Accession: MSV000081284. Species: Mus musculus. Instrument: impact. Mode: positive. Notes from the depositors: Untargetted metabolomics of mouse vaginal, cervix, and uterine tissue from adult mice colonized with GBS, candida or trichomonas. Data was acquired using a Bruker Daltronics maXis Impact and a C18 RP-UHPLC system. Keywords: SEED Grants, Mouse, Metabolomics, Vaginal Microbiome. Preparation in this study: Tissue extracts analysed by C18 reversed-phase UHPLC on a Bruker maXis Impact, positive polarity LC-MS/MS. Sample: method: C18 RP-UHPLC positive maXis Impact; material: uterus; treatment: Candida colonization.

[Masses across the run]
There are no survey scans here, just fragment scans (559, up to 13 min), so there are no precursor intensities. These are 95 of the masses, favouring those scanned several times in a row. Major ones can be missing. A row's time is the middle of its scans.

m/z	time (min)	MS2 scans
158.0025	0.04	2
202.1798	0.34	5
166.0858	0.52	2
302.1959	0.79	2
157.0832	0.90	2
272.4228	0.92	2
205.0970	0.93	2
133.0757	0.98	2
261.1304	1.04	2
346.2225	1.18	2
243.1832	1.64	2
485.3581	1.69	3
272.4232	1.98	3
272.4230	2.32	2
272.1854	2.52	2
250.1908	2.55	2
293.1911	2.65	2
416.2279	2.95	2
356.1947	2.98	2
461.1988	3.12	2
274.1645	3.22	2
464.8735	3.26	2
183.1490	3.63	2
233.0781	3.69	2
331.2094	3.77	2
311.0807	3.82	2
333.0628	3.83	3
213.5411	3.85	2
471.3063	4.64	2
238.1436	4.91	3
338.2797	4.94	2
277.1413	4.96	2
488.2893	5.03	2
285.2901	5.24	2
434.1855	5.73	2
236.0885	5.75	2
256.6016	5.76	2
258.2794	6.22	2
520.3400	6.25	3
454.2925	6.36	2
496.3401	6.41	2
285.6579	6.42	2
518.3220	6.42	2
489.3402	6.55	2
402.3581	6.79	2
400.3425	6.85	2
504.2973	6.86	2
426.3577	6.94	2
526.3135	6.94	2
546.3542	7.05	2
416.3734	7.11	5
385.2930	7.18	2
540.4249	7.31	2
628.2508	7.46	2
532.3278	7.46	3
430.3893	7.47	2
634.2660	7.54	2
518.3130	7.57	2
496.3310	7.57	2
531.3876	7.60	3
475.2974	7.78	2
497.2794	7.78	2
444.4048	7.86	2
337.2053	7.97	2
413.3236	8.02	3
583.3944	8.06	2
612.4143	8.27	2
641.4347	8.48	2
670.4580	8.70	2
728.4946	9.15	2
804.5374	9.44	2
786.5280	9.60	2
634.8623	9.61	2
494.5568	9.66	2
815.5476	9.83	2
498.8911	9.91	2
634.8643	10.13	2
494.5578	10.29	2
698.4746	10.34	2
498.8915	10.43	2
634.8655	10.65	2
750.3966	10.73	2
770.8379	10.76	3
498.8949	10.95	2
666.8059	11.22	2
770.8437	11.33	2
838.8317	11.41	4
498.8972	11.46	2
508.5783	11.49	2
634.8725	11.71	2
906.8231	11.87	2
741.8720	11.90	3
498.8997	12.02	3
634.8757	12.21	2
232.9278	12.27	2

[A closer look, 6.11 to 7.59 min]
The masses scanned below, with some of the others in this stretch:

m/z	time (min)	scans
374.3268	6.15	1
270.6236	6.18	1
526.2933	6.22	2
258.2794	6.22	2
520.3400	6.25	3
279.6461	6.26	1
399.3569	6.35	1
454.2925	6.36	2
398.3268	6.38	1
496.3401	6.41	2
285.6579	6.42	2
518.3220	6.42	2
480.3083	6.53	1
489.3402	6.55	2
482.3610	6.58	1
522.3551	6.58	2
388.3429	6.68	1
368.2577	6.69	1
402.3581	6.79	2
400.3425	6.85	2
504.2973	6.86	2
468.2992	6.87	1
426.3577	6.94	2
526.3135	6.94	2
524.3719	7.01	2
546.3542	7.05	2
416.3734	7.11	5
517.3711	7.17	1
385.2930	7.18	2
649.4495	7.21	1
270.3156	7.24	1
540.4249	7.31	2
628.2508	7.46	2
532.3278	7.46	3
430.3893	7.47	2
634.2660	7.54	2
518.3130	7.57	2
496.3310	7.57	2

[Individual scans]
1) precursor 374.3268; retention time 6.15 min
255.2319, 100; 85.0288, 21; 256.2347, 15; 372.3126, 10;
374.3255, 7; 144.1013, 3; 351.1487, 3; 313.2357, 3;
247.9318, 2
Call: [M]+ of C21H44NO4; a weak lead is bis(2-hydroxyethyl)-methyl-(2-tetradecanoyloxyethyl)azanium, CCCCCCCCCCCCCC(=O)OCC[N+](C)(CCO)CCO or something close to it. This scan alone may not settle the call.
Fragment ions: 85.0288 C4H5O2+; 255.2319 C16H31O2+; 374.3255 C21H44NO4+ (precursor)

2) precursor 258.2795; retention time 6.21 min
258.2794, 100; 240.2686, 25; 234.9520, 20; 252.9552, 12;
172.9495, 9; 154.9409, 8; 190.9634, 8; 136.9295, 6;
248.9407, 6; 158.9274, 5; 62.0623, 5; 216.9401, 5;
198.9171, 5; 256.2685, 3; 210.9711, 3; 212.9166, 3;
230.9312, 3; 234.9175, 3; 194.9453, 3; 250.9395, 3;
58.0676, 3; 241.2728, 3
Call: Ion formula probably C16H36NO+.

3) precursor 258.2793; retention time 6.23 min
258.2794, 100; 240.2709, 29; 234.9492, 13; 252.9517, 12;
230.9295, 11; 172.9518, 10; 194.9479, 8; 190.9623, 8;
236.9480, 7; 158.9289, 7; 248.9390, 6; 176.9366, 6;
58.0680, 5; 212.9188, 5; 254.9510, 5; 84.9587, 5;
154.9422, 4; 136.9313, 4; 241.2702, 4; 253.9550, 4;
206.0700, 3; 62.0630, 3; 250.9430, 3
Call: Ion formula C16H36NO+; adduct and structure open. This scan alone may not settle the call.

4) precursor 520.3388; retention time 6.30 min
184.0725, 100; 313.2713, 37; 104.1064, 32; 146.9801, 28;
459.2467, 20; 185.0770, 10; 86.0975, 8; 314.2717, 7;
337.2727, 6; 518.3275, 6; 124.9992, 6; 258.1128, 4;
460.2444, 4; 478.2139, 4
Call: A weak lead: LPC 18:2, C26H50NO7P, [M+H]+.
Fragment ions: 104.1064 C5H14NO+; 124.9992 C2H6O4P+; 184.0725 C5H15NO4P+; 258.1128 C15H16NO3+; 313.2713 C19H37O3+; 337.2727 C21H37O3+

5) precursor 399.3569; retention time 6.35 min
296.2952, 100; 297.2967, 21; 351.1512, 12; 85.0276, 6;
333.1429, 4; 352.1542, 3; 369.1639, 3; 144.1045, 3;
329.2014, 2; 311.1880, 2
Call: Candidate ion formulas, none certain: C23H47N2O3+, score 0.34.

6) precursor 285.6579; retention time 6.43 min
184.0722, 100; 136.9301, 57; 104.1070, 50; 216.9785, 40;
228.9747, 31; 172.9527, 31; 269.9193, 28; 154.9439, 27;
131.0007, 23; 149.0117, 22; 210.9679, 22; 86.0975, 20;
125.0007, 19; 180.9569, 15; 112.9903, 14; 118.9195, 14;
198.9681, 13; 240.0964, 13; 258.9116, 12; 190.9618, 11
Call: Likely inorganic or metal-containing ion. This scan alone may not settle the call.

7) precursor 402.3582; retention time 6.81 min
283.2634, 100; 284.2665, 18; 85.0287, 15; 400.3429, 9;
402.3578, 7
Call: [M]+ of C23H48NO4; a weak lead is 2-hexadecanoyloxyethyl-bis(2-hydroxyethyl)-methylazanium, CCCCCCCCCCCCCCCC(=O)OCC[N+](C)(CCO)CCO or something close to it.
Fragment ions: 85.0287 C4H5O2+; 283.2634 C18H35O2+; 402.3578 C23H48NO4+ (precursor)

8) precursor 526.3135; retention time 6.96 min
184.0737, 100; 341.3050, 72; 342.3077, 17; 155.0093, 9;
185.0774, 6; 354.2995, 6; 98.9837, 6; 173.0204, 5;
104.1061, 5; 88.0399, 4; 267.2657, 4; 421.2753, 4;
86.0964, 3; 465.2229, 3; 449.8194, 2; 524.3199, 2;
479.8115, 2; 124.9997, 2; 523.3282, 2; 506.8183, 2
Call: A weak lead: LPS 18:0, C24H48NO9P, [M+H]+.
Fragment ions: 98.9837 H4O4P+; 104.1061 C5H14NO+; 155.0093 C3H8O5P+; 173.0204 C3H10O6P+; 184.0737 C5H15NO4P+; 341.3050 C21H41O3+; 354.2995 C21H40NO3+

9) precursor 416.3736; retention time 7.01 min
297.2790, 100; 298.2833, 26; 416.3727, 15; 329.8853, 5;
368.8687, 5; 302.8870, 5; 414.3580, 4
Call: Ion formula probably C24H50NO4+.
Structure candidates for C24H50NO4 [M]+, most likely first: CCCCCCCCCCCCCCCCC(=O)OCC[N+](C)(CCO)CCO (in silico), p=0.11; not listed, p=0.89
Fragment ions: 297.2790 C19H37O2+; 416.3727 C24H50NO4+ (precursor)

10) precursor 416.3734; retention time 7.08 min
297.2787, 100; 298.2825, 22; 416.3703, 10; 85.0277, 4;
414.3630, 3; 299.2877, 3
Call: Ion formula probably C24H50NO4+.
Structure candidates for C24H50NO4 [M]+, most likely first: CCCCCCCCCCCCCCCCC(=O)OCC[N+](C)(CCO)CCO (in silico), p=0.11; not listed, p=0.89
Fragment ions: 85.0277 C4H5O2+; 297.2787 C19H37O2+

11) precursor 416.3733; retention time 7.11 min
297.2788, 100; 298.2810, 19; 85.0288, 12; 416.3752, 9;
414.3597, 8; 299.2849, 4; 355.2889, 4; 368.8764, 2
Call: Ion formula probably C24H50NO4+.
Structure candidates for C24H50NO4 [M]+, most likely first: CCCCCCCCCCCCCCCCC(=O)OCC[N+](C)(CCO)CCO (in silico), p=0.11; not listed, p=0.89
Fragment ions: 85.0288 C4H5O2+; 297.2788 C19H37O2+; 416.3752 C24H50NO4+ (precursor)

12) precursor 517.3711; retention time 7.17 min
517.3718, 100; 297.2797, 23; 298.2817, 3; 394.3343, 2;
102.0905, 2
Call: Ion formula probably C26H54NaO8+. Another ion of the same compound would help confirm this.
Fragment ions: 297.2797 C19H37O2+; 517.3718 C26H54NaO8+ (precursor)

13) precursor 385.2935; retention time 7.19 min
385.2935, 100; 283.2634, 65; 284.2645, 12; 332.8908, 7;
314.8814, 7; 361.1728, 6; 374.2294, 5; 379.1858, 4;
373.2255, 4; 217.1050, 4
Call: Candidate ion formulas, none certain: C22H41O5+, score 0.16.

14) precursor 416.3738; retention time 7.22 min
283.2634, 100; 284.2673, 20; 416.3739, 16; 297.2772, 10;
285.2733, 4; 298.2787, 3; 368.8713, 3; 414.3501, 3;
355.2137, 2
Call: Ion formula probably C24H50NO4+.
Fragment ions: 283.2634 C18H35O2+; 297.2772 C19H37O2+; 416.3739 C24H50NO4+ (precursor)

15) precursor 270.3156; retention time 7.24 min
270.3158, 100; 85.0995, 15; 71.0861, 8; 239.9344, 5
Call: Ion formula C18H40N+; adduct and structure open. This scan alone may not settle the call.

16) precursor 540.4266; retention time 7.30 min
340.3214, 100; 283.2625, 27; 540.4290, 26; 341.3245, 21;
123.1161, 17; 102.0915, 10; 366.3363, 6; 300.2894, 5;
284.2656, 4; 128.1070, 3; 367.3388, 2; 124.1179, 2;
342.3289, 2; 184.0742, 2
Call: Ion C31H58NO6+, likely [M+H]+ of C31H57NO6; structure open. Class: Fatty Acyls.
Structure candidates for C31H57NO6 [M+H]+, most likely first: CCCCCCCCCCCCCCCC(=O)OCCN1C(C)(C)CC(OC(=O)CCC(=O)O)CC1(C)C (in silico), p=0.23; not listed, p=0.77
Fragment ions: 102.0915 C5H12NO+; 123.1161 C9H15+; 283.2625 C18H35O2+; 300.2894 C18H38NO2+; 340.3214 C21H42NO2+; 366.3363 C23H44NO2+; 540.4290 C31H58NO6+ (precursor)

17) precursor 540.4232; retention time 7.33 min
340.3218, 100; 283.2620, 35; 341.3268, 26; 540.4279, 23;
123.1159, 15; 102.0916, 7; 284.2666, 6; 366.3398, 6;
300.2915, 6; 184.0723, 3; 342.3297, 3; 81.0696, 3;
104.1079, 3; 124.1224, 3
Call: Ion C31H58NO6+, likely [M+H]+ of C31H57NO6; structure open. Class: Fatty Acyls.
Structure candidates for C31H57NO6 [M+H]+, most likely first: CCCCCCCCCCCCCCCC(=O)OCCN1C(C)(C)CC(OC(=O)CCC(=O)O)CC1(C)C (in silico), p=0.23; not listed, p=0.77
Fragment ions: 102.0916 C5H12NO+; 123.1159 C9H15+; 283.2620 C18H35O2+; 340.3218 C21H42NO2+; 540.4279 C31H58NO6+ (precursor)

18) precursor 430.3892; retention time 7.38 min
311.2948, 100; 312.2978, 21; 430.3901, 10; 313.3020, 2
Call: [M]+ of C25H52NO4; a weak lead is bis(2-hydroxyethyl)-methyl-(2-octadecanoyloxyethyl)azanium, CCCCCCCCCCCCCCCCCC(=O)OCC[N+](C)(CCO)CCO or something close to it.
Fragment ions: 311.2948 C20H39O2+; 430.3901 C25H52NO4+ (precursor)

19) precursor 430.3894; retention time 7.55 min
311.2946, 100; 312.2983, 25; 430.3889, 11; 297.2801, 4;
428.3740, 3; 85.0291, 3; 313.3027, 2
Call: [M]+ of C25H52NO4; a weak lead is bis(2-hydroxyethyl)-methyl-(2-octadecanoyloxyethyl)azanium, CCCCCCCCCCCCCCCCCC(=O)OCC[N+](C)(CCO)CCO or something close to it.
Fragment ions: 311.2946 C20H39O2+; 430.3889 C25H52NO4+ (precursor)

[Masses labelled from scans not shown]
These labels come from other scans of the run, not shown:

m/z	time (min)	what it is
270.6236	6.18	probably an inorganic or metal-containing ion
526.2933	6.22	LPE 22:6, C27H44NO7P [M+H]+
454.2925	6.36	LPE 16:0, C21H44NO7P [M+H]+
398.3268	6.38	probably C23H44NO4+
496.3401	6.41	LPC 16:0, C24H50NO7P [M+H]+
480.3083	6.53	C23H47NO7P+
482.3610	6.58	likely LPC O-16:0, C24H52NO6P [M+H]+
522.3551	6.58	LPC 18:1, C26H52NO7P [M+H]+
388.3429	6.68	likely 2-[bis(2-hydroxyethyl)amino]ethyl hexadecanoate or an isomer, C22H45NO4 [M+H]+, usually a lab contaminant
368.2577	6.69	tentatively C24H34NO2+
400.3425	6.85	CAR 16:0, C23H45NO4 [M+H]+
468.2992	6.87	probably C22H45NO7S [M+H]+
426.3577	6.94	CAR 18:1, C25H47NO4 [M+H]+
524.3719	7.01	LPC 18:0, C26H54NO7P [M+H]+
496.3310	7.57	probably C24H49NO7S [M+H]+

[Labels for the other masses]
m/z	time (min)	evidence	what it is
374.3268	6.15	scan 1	tentatively bis(2-hydroxyethyl)-methyl-(2-tetradecanoyloxyethyl)azanium or an isomer, C21H44NO4 [M]+, usually a lab contaminant
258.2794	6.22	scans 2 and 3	tentatively C16H36NO+
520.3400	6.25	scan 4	tentatively LPC 18:2, C26H50NO7P [M+H]+
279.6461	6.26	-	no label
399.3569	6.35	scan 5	no label
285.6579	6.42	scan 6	probably an inorganic or metal-containing ion
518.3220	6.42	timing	probably [M+Na]+ of the molecule that gives 496.3401 (LPC 16:0)
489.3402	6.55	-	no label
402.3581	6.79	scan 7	tentatively 2-hexadecanoyloxyethyl-bis(2-hydroxyethyl)-methylazanium or an isomer, C23H48NO4 [M]+, usually a lab contaminant
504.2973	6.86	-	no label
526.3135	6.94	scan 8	tentatively LPS 18:0, C24H48NO9P [M+H]+
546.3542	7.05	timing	probably [M+Na]+ of the molecule that gives 524.3719 (LPC 18:0)
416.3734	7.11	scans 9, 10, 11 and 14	tentatively C24H50NO4+
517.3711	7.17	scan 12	tentatively C26H54NaO8+
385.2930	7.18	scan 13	no label
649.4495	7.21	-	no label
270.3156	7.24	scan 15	probably C18H40N+
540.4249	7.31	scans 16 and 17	probably C31H57NO6 [M+H]+
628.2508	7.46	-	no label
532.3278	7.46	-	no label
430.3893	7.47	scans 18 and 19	tentatively bis(2-hydroxyethyl)-methyl-(2-octadecanoyloxyethyl)azanium or an isomer, C25H52NO4 [M]+, usually a lab contaminant
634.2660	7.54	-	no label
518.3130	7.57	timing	probably [M+Na]+ of the molecule that gives 496.3310 (C24H49NO7S)

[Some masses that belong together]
- At 6.41 min, 2 masses probably come from one molecule, LPC 16:0 (C24H50NO7P): 496.3401 [M+H]+ and 518.3220 [M+Na]+.
- At 7.01 min, 2 masses probably come from one molecule, LPC 18:0 (C26H54NO7P): 524.3719 [M+H]+ and 546.3542 [M+Na]+.
- At 7.57 min, 2 masses probably come from one molecule, C24H49NO7S: 496.3310 [M+H]+ and 518.3130 [M+Na]+.